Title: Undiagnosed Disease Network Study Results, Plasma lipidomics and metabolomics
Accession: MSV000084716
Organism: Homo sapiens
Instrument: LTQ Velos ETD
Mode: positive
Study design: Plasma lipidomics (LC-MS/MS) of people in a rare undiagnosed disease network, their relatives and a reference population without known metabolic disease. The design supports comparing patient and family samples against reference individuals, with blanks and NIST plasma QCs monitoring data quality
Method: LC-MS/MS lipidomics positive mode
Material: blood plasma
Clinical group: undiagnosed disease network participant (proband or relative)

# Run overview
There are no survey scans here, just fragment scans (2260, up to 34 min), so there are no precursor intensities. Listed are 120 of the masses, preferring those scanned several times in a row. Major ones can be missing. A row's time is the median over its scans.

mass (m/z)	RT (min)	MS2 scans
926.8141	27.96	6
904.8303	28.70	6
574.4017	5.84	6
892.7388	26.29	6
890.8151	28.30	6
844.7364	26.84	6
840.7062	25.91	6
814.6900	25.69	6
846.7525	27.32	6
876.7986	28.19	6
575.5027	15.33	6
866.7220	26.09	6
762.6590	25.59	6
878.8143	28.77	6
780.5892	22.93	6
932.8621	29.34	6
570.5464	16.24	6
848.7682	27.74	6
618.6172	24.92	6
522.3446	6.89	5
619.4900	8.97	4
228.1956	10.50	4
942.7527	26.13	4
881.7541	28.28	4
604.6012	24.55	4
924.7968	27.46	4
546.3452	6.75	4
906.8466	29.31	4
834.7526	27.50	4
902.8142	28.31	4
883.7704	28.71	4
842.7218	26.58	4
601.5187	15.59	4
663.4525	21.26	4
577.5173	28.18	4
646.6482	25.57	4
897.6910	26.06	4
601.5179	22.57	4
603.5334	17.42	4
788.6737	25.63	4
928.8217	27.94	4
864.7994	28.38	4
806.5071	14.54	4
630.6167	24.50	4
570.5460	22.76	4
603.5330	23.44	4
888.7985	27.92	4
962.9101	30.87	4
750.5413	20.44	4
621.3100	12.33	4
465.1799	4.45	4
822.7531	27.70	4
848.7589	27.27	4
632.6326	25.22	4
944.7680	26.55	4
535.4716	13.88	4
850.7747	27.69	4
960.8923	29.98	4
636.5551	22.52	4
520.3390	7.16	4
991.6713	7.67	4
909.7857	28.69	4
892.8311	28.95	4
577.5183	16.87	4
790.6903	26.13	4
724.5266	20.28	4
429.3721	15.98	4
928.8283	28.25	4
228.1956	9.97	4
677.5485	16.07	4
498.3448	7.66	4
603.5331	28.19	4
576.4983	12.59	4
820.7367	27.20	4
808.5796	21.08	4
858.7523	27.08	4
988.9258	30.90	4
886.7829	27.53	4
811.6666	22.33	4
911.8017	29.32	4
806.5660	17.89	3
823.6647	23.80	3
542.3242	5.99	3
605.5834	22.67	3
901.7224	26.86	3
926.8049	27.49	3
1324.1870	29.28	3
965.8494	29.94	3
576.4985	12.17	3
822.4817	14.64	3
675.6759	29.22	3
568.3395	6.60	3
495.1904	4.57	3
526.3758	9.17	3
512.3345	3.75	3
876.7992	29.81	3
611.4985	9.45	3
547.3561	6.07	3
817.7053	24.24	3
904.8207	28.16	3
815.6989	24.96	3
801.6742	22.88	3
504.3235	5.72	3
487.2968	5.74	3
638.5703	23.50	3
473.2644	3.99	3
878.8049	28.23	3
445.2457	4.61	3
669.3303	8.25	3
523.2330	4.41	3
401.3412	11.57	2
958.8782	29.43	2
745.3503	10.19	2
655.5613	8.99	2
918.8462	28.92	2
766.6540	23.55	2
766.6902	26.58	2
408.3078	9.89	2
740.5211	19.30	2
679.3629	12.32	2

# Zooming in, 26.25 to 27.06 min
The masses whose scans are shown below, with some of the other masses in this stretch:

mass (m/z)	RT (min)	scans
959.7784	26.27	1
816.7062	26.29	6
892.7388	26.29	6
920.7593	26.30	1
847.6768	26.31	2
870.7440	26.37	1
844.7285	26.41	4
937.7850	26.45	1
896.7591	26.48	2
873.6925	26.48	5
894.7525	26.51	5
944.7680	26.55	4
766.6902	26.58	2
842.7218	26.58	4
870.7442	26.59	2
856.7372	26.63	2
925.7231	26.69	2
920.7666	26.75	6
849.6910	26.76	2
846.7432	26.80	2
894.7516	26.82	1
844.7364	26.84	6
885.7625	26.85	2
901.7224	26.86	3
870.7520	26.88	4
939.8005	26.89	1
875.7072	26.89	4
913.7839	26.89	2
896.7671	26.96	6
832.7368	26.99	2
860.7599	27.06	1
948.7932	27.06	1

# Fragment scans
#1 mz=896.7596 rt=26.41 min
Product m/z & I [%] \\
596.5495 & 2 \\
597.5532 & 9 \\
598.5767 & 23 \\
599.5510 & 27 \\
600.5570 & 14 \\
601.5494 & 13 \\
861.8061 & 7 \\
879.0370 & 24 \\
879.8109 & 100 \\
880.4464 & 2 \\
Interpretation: Best ion formula, uncertain: C57H100NO6+. What was isolated is the M+2 isotope of that ion.

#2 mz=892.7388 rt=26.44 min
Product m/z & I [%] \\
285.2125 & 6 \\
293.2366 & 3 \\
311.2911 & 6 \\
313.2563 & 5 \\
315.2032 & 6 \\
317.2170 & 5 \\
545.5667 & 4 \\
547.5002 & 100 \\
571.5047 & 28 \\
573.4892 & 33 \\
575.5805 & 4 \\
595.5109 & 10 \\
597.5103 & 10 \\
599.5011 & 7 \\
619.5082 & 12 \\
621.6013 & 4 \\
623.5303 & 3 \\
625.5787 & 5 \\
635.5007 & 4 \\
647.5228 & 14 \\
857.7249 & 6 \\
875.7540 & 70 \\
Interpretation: Best ion formula, uncertain: C57H98NO6+.

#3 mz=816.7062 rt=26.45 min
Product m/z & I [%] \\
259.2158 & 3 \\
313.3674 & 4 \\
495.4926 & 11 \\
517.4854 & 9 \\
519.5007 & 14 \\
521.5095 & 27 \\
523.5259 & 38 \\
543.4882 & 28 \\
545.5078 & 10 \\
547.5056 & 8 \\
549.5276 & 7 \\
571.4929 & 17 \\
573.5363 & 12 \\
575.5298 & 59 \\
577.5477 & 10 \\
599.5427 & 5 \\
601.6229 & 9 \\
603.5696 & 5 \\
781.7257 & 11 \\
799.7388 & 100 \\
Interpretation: Best ion formula, uncertain: C51H94NO6+.

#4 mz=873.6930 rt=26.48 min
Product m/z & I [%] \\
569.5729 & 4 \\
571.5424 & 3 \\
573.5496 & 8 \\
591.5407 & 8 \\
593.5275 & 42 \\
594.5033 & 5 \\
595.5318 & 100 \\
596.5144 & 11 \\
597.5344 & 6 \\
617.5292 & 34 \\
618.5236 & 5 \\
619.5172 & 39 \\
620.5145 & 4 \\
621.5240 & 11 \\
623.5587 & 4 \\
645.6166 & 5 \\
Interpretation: Likely formula C55H94O6 ([M+Na]+, ion C55H94NaO6+). A better scan would help confirm this. (p = 0.87).
Peak formulas, by exact mass:
  595.5318 C37H71O5+

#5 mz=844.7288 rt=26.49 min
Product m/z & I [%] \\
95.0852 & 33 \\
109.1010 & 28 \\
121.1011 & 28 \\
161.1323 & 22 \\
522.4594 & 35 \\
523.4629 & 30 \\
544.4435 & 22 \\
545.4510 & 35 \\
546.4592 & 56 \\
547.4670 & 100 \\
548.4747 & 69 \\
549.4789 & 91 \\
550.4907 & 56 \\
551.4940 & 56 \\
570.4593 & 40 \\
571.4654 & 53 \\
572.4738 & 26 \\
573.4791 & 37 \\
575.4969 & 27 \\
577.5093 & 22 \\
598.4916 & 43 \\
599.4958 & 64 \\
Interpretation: Composition C53H96NO6+; not identified further. What was isolated is the M+2 isotope of that ion.

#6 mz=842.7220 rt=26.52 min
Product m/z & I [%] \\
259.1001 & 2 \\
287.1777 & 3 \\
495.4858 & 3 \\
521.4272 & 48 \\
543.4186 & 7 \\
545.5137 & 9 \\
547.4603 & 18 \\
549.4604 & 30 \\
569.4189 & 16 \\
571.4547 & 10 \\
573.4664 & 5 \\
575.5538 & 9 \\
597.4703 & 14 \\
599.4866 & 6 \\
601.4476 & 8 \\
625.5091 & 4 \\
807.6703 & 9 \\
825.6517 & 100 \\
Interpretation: Best ion formula, uncertain: C53H96NO6+. Some main peaks are unassigned, so the spectrum may be mixed.

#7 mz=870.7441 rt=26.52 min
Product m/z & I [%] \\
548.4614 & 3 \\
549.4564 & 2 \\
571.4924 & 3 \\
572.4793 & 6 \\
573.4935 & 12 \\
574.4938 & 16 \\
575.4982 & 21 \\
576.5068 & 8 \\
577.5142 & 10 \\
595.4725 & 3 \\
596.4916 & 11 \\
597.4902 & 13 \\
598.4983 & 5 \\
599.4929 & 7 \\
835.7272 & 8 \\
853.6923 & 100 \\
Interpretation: Best ion formula, uncertain: C55H98NO6+. What was isolated is the M+2 isotope of that ion.

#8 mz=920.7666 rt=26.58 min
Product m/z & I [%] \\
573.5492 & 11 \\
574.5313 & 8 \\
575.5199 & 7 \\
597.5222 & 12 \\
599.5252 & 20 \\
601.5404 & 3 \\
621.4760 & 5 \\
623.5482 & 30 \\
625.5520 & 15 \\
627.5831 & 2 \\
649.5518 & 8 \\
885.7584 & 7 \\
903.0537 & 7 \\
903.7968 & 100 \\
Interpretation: Composition C59H102NO6+; not identified further. A better scan would help confirm this. Some main peaks are unassigned, so the spectrum may be mixed.

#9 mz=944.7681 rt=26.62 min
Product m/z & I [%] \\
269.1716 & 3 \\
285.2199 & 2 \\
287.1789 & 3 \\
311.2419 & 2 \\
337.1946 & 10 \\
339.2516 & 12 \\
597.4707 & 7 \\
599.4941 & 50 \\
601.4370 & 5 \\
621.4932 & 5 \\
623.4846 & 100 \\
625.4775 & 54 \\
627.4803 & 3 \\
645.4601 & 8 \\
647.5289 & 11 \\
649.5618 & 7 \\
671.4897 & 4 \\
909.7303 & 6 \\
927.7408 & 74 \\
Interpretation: Composition C61H102NO6+; not identified further.

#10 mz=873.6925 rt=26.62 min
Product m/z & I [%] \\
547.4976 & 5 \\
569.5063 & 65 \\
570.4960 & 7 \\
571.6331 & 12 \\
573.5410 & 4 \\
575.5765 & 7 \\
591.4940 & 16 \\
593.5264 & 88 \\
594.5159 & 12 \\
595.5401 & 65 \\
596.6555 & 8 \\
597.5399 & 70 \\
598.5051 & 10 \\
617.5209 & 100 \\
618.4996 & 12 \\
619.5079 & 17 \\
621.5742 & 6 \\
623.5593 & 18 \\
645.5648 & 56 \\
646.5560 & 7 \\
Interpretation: Best ion formula, uncertain: C55H94NaO6+. A better scan would help confirm this. (p = 0.75).
Peak formulas, by exact mass:
  575.5765 C39H75O2+
  591.4940 C35H68NaO5+
  595.5401 C39H72NaO2+
  597.5399 C44H69+

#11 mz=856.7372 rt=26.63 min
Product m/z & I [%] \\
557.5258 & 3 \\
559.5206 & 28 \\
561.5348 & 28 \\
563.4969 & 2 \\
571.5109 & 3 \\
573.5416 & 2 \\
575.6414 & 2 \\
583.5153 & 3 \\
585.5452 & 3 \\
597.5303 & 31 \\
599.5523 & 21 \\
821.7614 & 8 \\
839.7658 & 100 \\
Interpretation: Best ion formula, uncertain: C54H98NO6+.

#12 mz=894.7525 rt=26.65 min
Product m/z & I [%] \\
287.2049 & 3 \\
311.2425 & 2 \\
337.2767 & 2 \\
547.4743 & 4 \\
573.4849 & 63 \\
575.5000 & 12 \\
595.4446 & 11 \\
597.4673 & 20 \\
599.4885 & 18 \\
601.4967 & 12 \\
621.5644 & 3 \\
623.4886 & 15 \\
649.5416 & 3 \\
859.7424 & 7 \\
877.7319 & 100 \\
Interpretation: Composition C57H100NO6+; not identified further. A better scan would help confirm this.

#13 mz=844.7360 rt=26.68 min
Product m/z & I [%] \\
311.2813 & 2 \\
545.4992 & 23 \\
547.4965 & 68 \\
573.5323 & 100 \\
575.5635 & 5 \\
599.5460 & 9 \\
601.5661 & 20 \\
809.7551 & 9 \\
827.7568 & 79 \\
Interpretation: Best ion formula, uncertain: C53H98NO6+. A better scan would help confirm this. (p = 0.72).
Peak formulas, by exact mass:
  547.4965 C35H65NO3+•

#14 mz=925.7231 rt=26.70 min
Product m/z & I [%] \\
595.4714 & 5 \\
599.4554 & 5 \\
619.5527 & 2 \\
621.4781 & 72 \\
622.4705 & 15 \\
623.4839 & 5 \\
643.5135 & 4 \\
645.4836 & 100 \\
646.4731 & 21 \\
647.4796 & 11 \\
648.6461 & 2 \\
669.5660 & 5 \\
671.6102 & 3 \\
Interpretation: Likely formula C59H98O6 ([M+Na]+, ion C59H98NaO6+). A better scan would help confirm this. (p = 0.75).
Peak formulas, by exact mass:
  622.4705 C42H63NaO2+•
  645.4836 C41H66NaO4+

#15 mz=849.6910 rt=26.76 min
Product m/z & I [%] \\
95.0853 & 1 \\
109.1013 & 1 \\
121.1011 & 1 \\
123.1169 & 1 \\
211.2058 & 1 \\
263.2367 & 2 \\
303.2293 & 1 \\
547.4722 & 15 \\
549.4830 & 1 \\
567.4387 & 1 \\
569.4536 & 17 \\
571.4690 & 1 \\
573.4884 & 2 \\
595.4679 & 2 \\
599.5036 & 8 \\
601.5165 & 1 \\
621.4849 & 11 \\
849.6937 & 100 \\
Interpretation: Best ion formula, uncertain: C53H94NaO6+.
Peak formulas, by exact mass:
  95.0853 C7H11+
  109.1013 C8H13+
  123.1169 C9H15+
  211.2058 C14H27O+
  263.2367 C18H31O+
  303.2293 C18H32NaO2+
  547.4722 C35H63O4+
  573.4884 C37H65O4+
  595.4679 C37H64NaO4+
  599.5036 C39H67O4+
  621.4849 C39H66NaO4+
  849.6937 C53H94NaO6+ precursor

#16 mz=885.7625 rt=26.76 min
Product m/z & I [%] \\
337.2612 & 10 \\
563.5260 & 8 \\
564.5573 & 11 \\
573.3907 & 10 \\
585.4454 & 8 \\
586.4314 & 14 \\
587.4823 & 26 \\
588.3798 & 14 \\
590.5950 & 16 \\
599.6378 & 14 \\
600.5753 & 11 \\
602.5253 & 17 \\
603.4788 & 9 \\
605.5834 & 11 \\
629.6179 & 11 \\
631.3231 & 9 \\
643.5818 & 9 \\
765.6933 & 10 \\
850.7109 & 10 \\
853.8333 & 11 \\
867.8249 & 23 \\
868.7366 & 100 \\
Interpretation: Best ion formula, uncertain: C55H101N2O6+. Another ion of the same compound would help confirm this. (p = 0.69).
Peak formulas, by exact mass:
  586.4314 C35H58N2O5+•
  602.5253 C39H70O4+•
  629.6179 C38H81N2O4+
  765.6933 C48H93O6+
  868.7366 C55H98NO6+ (loss of NH3)

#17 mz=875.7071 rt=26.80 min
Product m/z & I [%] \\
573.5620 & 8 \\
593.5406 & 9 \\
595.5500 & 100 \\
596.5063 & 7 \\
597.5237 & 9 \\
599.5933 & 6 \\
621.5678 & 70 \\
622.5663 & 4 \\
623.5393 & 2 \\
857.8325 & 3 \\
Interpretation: Composition C55H96NaO6+; not identified further. A better scan would help confirm this.

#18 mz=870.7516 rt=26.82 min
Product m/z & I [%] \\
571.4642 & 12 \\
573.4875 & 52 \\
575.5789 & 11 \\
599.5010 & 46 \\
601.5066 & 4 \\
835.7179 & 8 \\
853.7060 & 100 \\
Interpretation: Level 3: TG 52:5 | C55H96O6 | [M+NH4]+. Sum composition; the individual chains are not resolved.
Peak formulas, by exact mass:
  573.4875 C37H65O4+
  599.5010 C39H67O4+
  835.7179 C55H95O5+ (loss of H2O + NH3)

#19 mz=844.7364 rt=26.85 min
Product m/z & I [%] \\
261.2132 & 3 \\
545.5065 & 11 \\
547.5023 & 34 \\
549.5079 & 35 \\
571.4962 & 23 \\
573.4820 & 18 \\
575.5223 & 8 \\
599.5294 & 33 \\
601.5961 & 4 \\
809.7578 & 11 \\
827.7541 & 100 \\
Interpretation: Composition C53H98NO6+; not identified further. A better scan would help confirm this. Some main peaks are unassigned, so the spectrum may be mixed.

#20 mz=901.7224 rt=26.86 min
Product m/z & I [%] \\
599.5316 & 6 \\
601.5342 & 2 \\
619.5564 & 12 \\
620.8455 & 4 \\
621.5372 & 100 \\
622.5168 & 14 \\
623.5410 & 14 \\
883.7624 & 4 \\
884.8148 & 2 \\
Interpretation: Best ion formula, uncertain: C57H98NaO6+.

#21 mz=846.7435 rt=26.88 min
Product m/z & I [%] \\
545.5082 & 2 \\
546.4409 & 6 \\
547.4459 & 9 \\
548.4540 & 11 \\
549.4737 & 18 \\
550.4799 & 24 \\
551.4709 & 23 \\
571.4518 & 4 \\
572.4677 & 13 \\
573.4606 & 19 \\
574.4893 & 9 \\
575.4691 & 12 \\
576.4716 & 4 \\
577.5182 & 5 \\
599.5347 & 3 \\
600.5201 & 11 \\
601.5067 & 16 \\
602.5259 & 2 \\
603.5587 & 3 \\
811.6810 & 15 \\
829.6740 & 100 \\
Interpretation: Composition C53H98NO6+; not identified further. What was isolated is the M+2 isotope of that ion.

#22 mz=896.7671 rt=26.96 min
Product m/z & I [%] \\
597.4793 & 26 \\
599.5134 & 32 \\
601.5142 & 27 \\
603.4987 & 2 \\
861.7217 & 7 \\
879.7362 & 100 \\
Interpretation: Best ion formula, uncertain: C57H102NO6+.

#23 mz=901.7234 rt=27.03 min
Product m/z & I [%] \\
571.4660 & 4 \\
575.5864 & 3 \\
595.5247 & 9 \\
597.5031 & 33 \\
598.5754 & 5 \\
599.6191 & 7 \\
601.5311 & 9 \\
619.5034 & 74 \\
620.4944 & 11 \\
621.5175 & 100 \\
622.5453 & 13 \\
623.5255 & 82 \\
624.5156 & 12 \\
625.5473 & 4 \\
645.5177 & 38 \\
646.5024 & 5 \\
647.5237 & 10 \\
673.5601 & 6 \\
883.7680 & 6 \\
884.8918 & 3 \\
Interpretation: Best ion formula, uncertain: C57H98NaO6+. A better scan would help confirm this.

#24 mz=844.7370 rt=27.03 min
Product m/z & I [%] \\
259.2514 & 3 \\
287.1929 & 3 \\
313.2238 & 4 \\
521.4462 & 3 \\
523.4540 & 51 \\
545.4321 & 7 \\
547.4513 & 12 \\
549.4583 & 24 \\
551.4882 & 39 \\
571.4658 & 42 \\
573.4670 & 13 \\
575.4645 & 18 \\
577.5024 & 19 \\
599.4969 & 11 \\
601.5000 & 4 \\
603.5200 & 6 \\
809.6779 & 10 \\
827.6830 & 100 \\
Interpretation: Composition C53H98NO6+; not identified further. Some main peaks are unassigned, so the spectrum may be mixed.

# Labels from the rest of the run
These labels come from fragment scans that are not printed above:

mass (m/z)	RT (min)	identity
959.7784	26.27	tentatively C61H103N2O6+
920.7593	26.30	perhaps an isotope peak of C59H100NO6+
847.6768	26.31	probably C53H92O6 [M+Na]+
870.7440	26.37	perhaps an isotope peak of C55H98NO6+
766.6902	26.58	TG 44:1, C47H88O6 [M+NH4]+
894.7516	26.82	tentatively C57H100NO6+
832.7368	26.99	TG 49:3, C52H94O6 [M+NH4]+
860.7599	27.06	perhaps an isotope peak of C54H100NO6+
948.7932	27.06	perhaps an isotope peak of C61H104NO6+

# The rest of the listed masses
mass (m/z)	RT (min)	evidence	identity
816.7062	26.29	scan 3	tentatively C51H94NO6+
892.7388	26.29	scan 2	tentatively C57H98NO6+
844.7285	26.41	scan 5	perhaps an isotope peak of C53H96NO6+
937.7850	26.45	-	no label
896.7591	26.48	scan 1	perhaps an isotope peak of C57H100NO6+
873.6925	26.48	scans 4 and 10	probably C55H94O6 [M+Na]+
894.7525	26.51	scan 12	probably C57H100NO6+
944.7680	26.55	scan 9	probably C61H102NO6+
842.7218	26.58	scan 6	tentatively C53H96NO6+ (the spectrum may be mixed)
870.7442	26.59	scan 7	perhaps an isotope peak of C55H98NO6+
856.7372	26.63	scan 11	tentatively C54H98NO6+
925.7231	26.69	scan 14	probably C59H98O6 [M+Na]+
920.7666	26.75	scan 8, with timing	probably [M+NH4]+ of the molecule that gives 925.7231 (C59H98O6)
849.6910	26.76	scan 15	tentatively C53H94NaO6+
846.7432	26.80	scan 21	perhaps an isotope peak of C53H98NO6+
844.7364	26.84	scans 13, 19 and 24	tentatively C53H98NO6+
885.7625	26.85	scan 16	tentatively C55H101N2O6+
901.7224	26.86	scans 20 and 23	tentatively C57H98NaO6+
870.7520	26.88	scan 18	TG 52:5, C55H96O6 [M+NH4]+
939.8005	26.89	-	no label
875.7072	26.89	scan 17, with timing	probably [M+Na]+ of the molecule that gives 870.7520 (TG 52:5)
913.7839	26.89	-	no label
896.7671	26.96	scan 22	tentatively C57H102NO6+

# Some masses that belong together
- At 26.69 min, 2 masses probably come from one molecule, C59H98O6: 925.7231 [M+Na]+ and 920.7666 [M+NH4]+.
- At 26.88 min, 2 masses probably come from one molecule, TG 52:5 (C55H96O6): 870.7520 [M+NH4]+ and 875.7072 [M+Na]+.